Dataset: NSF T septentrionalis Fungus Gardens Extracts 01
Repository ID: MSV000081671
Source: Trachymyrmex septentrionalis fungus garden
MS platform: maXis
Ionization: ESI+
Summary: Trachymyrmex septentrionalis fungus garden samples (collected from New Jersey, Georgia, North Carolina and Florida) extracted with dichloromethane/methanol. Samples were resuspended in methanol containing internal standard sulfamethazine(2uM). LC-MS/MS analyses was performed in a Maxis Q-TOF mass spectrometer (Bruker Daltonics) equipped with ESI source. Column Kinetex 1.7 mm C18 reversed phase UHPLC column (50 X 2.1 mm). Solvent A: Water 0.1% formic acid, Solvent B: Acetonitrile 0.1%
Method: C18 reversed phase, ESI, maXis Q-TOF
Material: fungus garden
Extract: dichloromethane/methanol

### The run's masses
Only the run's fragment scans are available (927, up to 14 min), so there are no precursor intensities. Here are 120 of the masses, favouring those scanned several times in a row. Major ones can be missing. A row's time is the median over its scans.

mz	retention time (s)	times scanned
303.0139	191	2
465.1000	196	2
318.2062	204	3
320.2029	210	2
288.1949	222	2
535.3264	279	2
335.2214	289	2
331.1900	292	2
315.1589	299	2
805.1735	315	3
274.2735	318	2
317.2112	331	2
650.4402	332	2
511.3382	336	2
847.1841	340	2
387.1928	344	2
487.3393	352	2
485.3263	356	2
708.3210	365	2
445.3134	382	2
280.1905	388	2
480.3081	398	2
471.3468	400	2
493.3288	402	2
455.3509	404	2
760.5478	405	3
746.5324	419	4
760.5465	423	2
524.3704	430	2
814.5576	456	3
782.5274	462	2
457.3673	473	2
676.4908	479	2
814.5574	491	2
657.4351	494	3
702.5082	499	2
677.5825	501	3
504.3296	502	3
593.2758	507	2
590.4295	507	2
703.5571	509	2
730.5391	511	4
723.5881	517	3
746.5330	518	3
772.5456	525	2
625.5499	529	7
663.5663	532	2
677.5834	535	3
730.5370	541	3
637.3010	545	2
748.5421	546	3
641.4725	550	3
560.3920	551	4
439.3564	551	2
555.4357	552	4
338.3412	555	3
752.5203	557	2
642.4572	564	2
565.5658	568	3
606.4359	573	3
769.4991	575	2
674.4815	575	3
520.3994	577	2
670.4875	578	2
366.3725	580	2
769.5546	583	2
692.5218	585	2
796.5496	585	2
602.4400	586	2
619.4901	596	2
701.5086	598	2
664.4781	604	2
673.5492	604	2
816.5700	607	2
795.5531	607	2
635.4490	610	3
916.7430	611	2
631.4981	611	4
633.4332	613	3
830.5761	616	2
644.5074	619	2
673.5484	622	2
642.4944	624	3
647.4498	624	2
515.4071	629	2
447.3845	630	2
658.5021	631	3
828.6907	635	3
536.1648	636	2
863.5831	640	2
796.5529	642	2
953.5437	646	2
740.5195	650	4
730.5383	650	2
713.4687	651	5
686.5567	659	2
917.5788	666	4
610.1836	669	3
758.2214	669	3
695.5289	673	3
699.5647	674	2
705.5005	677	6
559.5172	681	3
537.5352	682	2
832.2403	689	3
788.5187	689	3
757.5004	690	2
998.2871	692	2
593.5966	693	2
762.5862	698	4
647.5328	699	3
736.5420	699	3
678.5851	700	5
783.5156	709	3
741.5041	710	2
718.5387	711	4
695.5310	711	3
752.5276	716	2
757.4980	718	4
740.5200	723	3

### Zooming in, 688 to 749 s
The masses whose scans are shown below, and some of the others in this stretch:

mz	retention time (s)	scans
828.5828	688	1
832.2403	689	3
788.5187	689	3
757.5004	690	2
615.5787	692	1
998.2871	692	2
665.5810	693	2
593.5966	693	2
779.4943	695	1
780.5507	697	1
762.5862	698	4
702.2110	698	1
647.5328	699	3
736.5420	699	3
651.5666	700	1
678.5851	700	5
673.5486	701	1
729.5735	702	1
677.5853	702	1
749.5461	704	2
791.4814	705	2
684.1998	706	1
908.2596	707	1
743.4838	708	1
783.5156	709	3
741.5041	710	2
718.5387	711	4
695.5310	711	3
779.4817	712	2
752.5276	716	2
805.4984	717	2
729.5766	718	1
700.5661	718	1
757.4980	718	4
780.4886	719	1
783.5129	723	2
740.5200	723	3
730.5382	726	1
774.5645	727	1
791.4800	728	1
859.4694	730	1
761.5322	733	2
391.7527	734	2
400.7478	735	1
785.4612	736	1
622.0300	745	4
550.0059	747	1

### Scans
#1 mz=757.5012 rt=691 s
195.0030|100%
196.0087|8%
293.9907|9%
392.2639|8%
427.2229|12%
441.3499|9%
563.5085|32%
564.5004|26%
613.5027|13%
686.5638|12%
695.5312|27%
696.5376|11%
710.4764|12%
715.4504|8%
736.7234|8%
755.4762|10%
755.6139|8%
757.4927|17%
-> Best ion formula, uncertain: C39H75NaO10P+.
Annotated peaks:
  m/z 195.0030 C3H9NaO6P+
  m/z 427.2229 C20H37NaO6P+
  m/z 441.3499 C26H50O3P+
  m/z 715.4504 C36H69NaO10P+ (loss of C3H6)
  m/z 757.4927 C39H75NaO10P+ (precursor)

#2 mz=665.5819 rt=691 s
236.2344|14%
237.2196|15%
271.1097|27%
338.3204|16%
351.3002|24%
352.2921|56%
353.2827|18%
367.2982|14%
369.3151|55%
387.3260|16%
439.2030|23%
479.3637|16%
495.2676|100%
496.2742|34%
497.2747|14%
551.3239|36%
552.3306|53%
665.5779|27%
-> Best ion formula, uncertain: C40H77N2O5+. A better scan would help confirm this. Much of the strong signal is not assigned to this ion.

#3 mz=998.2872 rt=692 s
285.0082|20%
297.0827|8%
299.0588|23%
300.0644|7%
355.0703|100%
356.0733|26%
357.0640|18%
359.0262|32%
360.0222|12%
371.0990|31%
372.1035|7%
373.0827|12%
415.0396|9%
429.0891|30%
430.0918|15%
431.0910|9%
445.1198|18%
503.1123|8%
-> Reads as siloxane background ion.

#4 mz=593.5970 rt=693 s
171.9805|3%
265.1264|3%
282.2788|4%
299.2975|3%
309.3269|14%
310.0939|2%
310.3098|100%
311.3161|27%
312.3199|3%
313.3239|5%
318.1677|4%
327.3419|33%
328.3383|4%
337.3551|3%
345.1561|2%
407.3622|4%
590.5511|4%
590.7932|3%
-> Likely formula C38H76N2O2 ([M+H]+, ion C38H77N2O2+). A better scan would help confirm this.
Structure candidates for C38H76N2O2 [M+H]+, most likely first:
  CCCCCCCCCCCCCCCCCC(=O)NCCNC(=O)CCCCCCCCCCCCCCCCC 0.35
  CC(C)CCCCCCCCCCCCCCC(=O)NCCNC(=O)CCCCCCCCCCCCCCC(C)C 0.04
  other 0.61
Annotated peaks:
  m/z 309.3269 C20H41N2+
  m/z 310.3098 C20H40NO+

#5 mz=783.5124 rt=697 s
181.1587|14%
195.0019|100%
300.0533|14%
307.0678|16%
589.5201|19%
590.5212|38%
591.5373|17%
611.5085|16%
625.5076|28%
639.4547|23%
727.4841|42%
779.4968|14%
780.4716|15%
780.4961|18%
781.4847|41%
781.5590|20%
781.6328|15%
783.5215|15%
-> Best ion formula, uncertain: C41H77NaO10P+.

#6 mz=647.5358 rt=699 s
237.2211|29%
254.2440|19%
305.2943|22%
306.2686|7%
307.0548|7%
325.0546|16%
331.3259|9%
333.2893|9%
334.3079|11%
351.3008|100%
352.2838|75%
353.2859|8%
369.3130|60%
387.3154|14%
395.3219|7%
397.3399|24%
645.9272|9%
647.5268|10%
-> Best ion formula, uncertain: C39H71N2O5+. A better scan would help confirm this.
Structure candidates for C39H70N2O5 [M+H]+, most likely first:
  CCC=CCC=CCC=CCCCCCCCC(=O)OC(CCCCCCCC)CCCCCCC(=O)NC(CCCN)C(=O)O 0.15
  other 0.85
Annotated peaks:
  m/z 237.2211 C16H29O+
  m/z 305.2943 C20H37N2+
  m/z 333.2893 C21H37N2O+
  m/z 351.3008 C21H39N2O2+
  m/z 352.2838 C21H38NO3+

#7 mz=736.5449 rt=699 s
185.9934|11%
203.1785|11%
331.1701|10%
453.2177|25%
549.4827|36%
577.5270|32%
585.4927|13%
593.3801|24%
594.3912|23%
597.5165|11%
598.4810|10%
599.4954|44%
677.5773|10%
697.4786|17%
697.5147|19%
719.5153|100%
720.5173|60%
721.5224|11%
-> Formula C40H71N7O4 ([M+Na]+), rings plus double bonds: 9. No structure assigned.
Annotated peaks:
  m/z 203.1785 C15H23+
  m/z 331.1701 C23H23O2+
  m/z 593.3801 C31H50N6NaO4+
  m/z 597.5165 C34H66N6NaO+
  m/z 599.4954 C33H64N6NaO2+
  m/z 719.5153 C40H68N6NaO4+ (loss of NH3)
  m/z 720.5173 C39H67N7NaO4+ (loss of CH4)

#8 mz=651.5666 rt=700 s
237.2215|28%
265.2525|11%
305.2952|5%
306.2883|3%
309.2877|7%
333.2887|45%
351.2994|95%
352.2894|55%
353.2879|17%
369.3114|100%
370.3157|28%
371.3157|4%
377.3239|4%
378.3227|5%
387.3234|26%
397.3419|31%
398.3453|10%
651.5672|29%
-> Likely formula C39H74N2O5 ([M+H]+, ion C39H75N2O5+). Likely class: Carboxylic acids and derivatives.
Structure candidates for C39H74N2O5 [M+H]+, most likely first:
  CCCCCCCCC=CCCCCCCCC(=O)OC(CCCCCCCCCCCCC)CC(=O)NC(CCCN)C(=O)O (in silico) 0.08
  CCCCCCCCC=CCCCCCCCC(=O)OC(CCCCCCCC)CCCCCCC(=O)NC(CCCN)C(=O)O 0.07
  other 0.85
Annotated peaks:
  m/z 237.2215 C16H29O+
  m/z 265.2525 C18H33O+
  m/z 305.2952 C20H37N2+
  m/z 333.2887 C21H37N2O+
  m/z 351.2994 C21H39N2O2+
  m/z 369.3114 C21H41N2O3+
  m/z 378.3227 C20H44NO5+
  m/z 397.3419 C23H45N2O3+
  m/z 651.5672 C39H75N2O5+ (precursor)

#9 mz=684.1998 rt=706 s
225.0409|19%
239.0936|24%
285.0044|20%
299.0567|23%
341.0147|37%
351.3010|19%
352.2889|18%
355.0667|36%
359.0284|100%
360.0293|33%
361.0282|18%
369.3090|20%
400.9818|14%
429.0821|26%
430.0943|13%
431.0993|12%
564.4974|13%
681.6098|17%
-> Reads as siloxane background ion.

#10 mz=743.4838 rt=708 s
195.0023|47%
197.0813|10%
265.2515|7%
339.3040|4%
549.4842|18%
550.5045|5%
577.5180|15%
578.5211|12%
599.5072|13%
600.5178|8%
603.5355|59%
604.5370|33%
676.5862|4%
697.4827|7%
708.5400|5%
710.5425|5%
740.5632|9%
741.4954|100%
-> Best ion formula, uncertain: C38H73NaO10P+.

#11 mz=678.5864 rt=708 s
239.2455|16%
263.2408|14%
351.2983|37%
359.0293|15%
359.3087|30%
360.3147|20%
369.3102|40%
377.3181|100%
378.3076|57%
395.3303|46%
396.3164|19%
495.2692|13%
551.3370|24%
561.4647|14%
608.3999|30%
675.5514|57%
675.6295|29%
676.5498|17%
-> Best ion formula, uncertain: C41H77N2O5+. What was isolated is the M+1 isotope of that ion.

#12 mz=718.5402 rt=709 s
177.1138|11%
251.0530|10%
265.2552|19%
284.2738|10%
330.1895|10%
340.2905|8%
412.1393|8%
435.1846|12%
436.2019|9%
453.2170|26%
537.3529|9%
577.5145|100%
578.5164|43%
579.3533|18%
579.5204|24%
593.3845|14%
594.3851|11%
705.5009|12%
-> Level 3: PE 34:1 | C39H76NO8P | [M+H]+.
Annotated peaks:
  m/z 537.3529 C27H54O8P+

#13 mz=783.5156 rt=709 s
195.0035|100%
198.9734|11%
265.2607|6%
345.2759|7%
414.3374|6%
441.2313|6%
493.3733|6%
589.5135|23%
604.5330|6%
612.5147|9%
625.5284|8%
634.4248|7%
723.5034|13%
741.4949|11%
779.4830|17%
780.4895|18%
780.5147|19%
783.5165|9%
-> Best ion formula, uncertain: C41H77NaO10P+.
Annotated peaks:
  m/z 195.0035 C3H9NaO6P+
  m/z 345.2759 C21H38NaO2+
  m/z 589.5135 C36H70NaO4+
  m/z 783.5165 C41H77NaO10P+ (precursor)

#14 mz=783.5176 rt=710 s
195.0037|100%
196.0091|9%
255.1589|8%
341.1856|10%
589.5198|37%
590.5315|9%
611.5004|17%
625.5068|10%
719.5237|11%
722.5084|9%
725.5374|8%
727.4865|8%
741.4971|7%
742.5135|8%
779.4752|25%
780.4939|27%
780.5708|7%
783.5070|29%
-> Best ion formula, uncertain: C41H77NaO10P+. A better scan would help confirm this.

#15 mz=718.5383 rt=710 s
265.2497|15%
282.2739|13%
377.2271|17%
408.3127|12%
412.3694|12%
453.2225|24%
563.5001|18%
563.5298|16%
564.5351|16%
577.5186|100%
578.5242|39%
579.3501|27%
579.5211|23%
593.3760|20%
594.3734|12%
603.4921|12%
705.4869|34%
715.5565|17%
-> phosphatidylethanolamine; PE 34:1; C39H76NO8P; [M+H]+.
Annotated peaks:
  m/z 563.5001 C36H67O4+
  m/z 564.5351 C36H70NO3+
  m/z 577.5186 C37H69O4+
  m/z 603.4921 C38H68O3P+

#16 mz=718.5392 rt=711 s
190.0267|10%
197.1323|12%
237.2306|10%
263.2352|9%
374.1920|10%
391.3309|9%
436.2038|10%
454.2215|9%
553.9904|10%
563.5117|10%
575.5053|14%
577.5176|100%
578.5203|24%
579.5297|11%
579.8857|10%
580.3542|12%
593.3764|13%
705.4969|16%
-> phosphatidylethanolamine; PE 34:1; C39H76NO8P; [M+H]+.
Annotated peaks:
  m/z 190.0267 C6H9NO4P+
  m/z 197.1323 C15H17+
  m/z 374.1920 C14H33NO8P+
  m/z 575.5053 C37H67O4+
  m/z 577.5176 C37H69O4+

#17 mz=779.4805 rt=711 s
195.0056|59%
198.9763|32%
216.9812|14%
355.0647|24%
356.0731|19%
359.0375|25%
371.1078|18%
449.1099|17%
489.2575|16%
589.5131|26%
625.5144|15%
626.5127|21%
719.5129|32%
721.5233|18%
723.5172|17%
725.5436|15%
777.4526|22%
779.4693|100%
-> Best ion formula, uncertain: C41H73NaO10P+. A better scan would help confirm this.

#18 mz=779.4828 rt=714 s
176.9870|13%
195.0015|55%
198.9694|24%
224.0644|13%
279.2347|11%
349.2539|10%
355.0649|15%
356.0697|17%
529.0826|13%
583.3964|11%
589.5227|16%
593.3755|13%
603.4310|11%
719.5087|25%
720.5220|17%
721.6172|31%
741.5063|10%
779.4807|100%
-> Best ion formula, uncertain: C41H73NaO10P+.

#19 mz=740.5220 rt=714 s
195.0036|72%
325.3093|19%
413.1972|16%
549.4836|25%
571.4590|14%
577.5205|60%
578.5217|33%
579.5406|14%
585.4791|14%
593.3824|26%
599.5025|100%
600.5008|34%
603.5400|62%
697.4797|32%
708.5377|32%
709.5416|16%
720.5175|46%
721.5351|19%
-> Probably PE 36:4, C41H74NO8P, as [M+H]+.
Annotated peaks:
  m/z 325.3093 C21H41O2+
  m/z 413.1972 C20H32NO6P+•
  m/z 577.5205 C37H69O4+
  m/z 593.3824 C33H56NO6P+•
  m/z 599.5025 C39H67O4+
  m/z 600.5008 C38H66NO4+
  m/z 697.4797 C39H70O8P+ (loss of C2H5N)

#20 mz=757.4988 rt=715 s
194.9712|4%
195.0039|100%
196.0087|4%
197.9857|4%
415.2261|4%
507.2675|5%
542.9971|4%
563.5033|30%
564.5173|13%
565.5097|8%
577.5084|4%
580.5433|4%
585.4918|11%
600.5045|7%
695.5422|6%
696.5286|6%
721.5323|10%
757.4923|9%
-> Best ion formula, uncertain: C39H75NaO10P+. A better scan would help confirm this.

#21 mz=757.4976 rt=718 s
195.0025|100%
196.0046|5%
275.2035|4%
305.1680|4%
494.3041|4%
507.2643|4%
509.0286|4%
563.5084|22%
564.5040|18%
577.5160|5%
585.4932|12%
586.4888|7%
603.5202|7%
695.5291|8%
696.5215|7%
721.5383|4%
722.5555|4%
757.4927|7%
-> Best ion formula, uncertain: C39H75NaO10P+.
Annotated peaks:
  m/z 195.0025 C3H9NaO6P+
  m/z 603.5202 C35H71O7+
  m/z 757.4927 C39H75NaO10P+ (precursor)

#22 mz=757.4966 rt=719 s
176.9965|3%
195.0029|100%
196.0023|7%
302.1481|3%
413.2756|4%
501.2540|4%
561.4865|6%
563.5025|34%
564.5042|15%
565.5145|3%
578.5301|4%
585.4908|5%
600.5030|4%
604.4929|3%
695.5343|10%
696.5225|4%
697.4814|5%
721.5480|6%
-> Likely formula C39H75O10P ([M+Na]+, ion C39H75NaO10P+). Likely class: Glycerophospholipids.
Annotated peaks:
  m/z 195.0029 C3H9NaO6P+
  m/z 697.4814 C39H70O8P+

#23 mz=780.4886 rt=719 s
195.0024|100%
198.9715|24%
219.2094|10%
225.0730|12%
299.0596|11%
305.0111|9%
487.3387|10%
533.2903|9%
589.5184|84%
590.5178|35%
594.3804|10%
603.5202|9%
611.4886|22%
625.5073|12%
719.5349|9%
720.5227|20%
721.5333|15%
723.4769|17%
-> Best ion formula, uncertain: C41H73NaO10P+.

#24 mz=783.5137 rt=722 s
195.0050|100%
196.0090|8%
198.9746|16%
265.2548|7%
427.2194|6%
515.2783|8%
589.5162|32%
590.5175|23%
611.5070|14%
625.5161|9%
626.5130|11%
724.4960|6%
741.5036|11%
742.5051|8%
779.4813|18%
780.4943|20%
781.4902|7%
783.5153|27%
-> Best ion formula, uncertain: C41H77NaO10P+.
Annotated peaks:
  m/z 515.2783 C26H44O8P+
  m/z 741.5036 C39H75NaO9P+ (loss of C2H2O)
  m/z 783.5153 C41H77NaO10P+ (precursor)

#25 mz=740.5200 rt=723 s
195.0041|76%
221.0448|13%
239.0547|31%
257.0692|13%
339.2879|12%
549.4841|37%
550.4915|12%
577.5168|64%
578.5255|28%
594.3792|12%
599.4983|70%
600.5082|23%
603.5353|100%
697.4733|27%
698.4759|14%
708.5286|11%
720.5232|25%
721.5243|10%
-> A weak lead: PE 34:1, C39H76NO8P, [M+Na]+.
Annotated peaks:
  m/z 221.0448 C11H9O5+
  m/z 549.4841 C33H66NaO4+
  m/z 599.4983 C37H68NaO4+
  m/z 698.4759 C36H70NNaO8P+ (loss of C3H6)

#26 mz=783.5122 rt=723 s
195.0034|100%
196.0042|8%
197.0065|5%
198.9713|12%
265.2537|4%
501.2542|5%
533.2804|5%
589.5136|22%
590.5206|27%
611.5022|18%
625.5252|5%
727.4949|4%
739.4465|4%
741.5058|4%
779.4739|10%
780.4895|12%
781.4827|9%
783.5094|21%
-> Likely formula C41H77O10P ([M+Na]+, ion C41H77NaO10P+). Likely class: Glycerophospholipids.
Annotated peaks:
  m/z 195.0034 C3H9NaO6P+
  m/z 589.5136 C36H70NaO4+
  m/z 783.5094 C41H77NaO10P+ (precursor)

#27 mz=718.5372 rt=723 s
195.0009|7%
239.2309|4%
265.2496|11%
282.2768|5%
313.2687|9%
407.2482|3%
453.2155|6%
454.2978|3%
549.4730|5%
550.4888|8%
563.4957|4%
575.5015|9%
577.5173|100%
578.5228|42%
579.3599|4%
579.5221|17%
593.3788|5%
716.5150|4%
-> Fragments are those of a phosphatidylethanolamine. Mass fits PE 34:1, C39H76NO8P, as [M+H]+.
Annotated peaks:
  m/z 575.5015 C37H67O4+
  m/z 577.5173 C37H69O4+

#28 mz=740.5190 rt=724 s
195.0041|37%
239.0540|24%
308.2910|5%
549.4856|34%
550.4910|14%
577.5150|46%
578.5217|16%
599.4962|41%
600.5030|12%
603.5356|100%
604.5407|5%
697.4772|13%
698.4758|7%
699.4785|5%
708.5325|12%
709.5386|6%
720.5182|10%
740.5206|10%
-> A weak lead: PE 34:1, C39H76NO8P, [M+Na]+.
Annotated peaks:
  m/z 308.2910 C18H39NNaO+
  m/z 577.5150 C35H70NaO4+
  m/z 697.4772 C37H71NaO8P+ (loss of C2H5N)
  m/z 698.4758 C36H70NNaO8P+ (loss of C3H6)

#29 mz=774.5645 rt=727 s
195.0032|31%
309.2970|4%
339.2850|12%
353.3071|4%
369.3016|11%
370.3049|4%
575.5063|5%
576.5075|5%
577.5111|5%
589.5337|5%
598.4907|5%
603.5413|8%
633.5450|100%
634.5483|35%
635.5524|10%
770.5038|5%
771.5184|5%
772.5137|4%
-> [M+H]+ of C42H80NO9P; a weak lead is CCCCCCC=CCCCCCCCCCC(=O)NCCOP(=O)(O)OCC(COC(=O)CCCCCCCCCCCCCC)OC(=O)CCC or something close to it. Likely class: Glycerophospholipids.
Annotated peaks:
  m/z 369.3016 C25H39NO+•
  m/z 633.5450 C40H73O5+

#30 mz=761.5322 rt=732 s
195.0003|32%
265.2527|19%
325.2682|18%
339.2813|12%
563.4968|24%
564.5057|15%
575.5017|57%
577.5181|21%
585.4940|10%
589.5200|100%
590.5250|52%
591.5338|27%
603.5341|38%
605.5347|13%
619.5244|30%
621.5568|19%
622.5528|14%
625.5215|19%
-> Likely formula C41H77O10P ([M+H]+, ion C41H78O10P+). Likely class: Glycerophospholipids.
Annotated peaks:
  m/z 265.2527 C18H33O+
  m/z 575.5017 C37H67O4+
  m/z 577.5181 C37H69O4+
  m/z 589.5200 C38H69O4+
  m/z 590.5250 C38H70O4+•
  m/z 591.5338 C38H71O4+
  m/z 603.5341 C39H71O4+
  m/z 605.5347 C35H73O7+

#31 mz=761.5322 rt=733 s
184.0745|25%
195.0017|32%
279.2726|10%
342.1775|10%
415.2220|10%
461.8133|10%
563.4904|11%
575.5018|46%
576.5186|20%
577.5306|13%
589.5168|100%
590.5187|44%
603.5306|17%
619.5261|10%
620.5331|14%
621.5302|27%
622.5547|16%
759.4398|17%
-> Best ion formula, uncertain: C41H78O10P+.
Annotated peaks:
  m/z 563.4904 C32H67O7+
  m/z 575.5018 C37H67O4+
  m/z 577.5306 C34H74O4P+
  m/z 589.5168 C38H69O4+
  m/z 619.5261 C39H71O5+

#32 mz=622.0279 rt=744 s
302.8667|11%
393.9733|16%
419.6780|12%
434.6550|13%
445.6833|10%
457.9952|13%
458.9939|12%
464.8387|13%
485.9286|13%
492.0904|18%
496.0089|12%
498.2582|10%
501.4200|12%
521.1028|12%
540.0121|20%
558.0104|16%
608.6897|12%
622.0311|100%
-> Neutral losses: CH2O2 + H2O to 558.0104. Formula: undetermined. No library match.

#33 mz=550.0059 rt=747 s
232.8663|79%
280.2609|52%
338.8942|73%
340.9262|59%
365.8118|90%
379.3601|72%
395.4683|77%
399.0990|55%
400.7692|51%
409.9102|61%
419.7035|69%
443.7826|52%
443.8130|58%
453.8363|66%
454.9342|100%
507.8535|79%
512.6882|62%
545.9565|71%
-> Reads as inorganic or metal-containing ion.

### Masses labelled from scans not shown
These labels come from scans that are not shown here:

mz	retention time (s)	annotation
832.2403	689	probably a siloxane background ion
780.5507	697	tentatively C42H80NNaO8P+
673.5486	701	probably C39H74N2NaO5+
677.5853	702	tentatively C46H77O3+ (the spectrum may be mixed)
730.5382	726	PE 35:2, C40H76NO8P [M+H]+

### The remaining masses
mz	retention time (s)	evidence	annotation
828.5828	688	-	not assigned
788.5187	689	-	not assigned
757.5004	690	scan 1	tentatively C39H75NaO10P+
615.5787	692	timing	probably [M+Na]+ of the molecule that gives 593.5966 (C38H76N2O2)
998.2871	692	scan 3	probably a siloxane background ion
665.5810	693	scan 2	tentatively C40H77N2O5+ (the spectrum may be mixed)
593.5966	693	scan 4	probably C38H76N2O2 [M+H]+
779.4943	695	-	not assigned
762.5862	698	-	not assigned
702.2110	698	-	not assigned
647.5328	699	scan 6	tentatively C39H71N2O5+
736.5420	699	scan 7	probably C40H71N7O4 [M+Na]+
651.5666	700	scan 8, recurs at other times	probably C39H74N2O5 [M+H]+ (perhaps background, or a peak's tail)
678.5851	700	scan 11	perhaps an isotope peak of C41H77N2O5+
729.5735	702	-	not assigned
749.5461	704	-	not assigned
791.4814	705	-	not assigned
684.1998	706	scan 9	probably a siloxane background ion
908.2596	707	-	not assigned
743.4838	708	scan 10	tentatively C38H73NaO10P+
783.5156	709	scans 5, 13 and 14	tentatively C41H77NaO10P+
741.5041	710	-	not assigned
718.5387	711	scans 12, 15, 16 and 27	PE 34:1, C39H76NO8P [M+H]+
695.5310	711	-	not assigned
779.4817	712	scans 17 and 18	tentatively C41H73NaO10P+
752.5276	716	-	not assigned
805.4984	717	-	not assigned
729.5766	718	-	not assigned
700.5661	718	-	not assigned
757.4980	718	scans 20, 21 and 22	probably C39H75O10P [M+Na]+
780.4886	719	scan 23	perhaps an isotope peak of C41H73NaO10P+
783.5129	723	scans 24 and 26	probably C41H77O10P [M+Na]+
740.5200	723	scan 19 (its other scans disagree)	likely PE 36:4, C41H74NO8P [M+H]+
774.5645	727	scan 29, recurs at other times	tentatively CCCCCCC=CCCCCCCCCCC(=O)NCCOP(=O)(O)OCC(COC(=O)CCCCCCCCCCCCCC)OC(=O)CCC or an isomer, C42H80NO9P [M+H]+ (perhaps background, or a peak's tail)
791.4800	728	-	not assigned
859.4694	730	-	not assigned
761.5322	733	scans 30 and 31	probably C41H77O10P [M+H]+
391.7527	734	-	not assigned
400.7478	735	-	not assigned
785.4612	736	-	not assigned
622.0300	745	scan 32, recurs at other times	not assigned (perhaps background, or a peak's tail)
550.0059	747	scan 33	probably an inorganic or metal-containing ion

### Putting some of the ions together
- At 693 s, 2 masses probably come from one molecule, C38H76N2O2: 593.5966 [M+H]+ and 615.5787 [M+Na]+.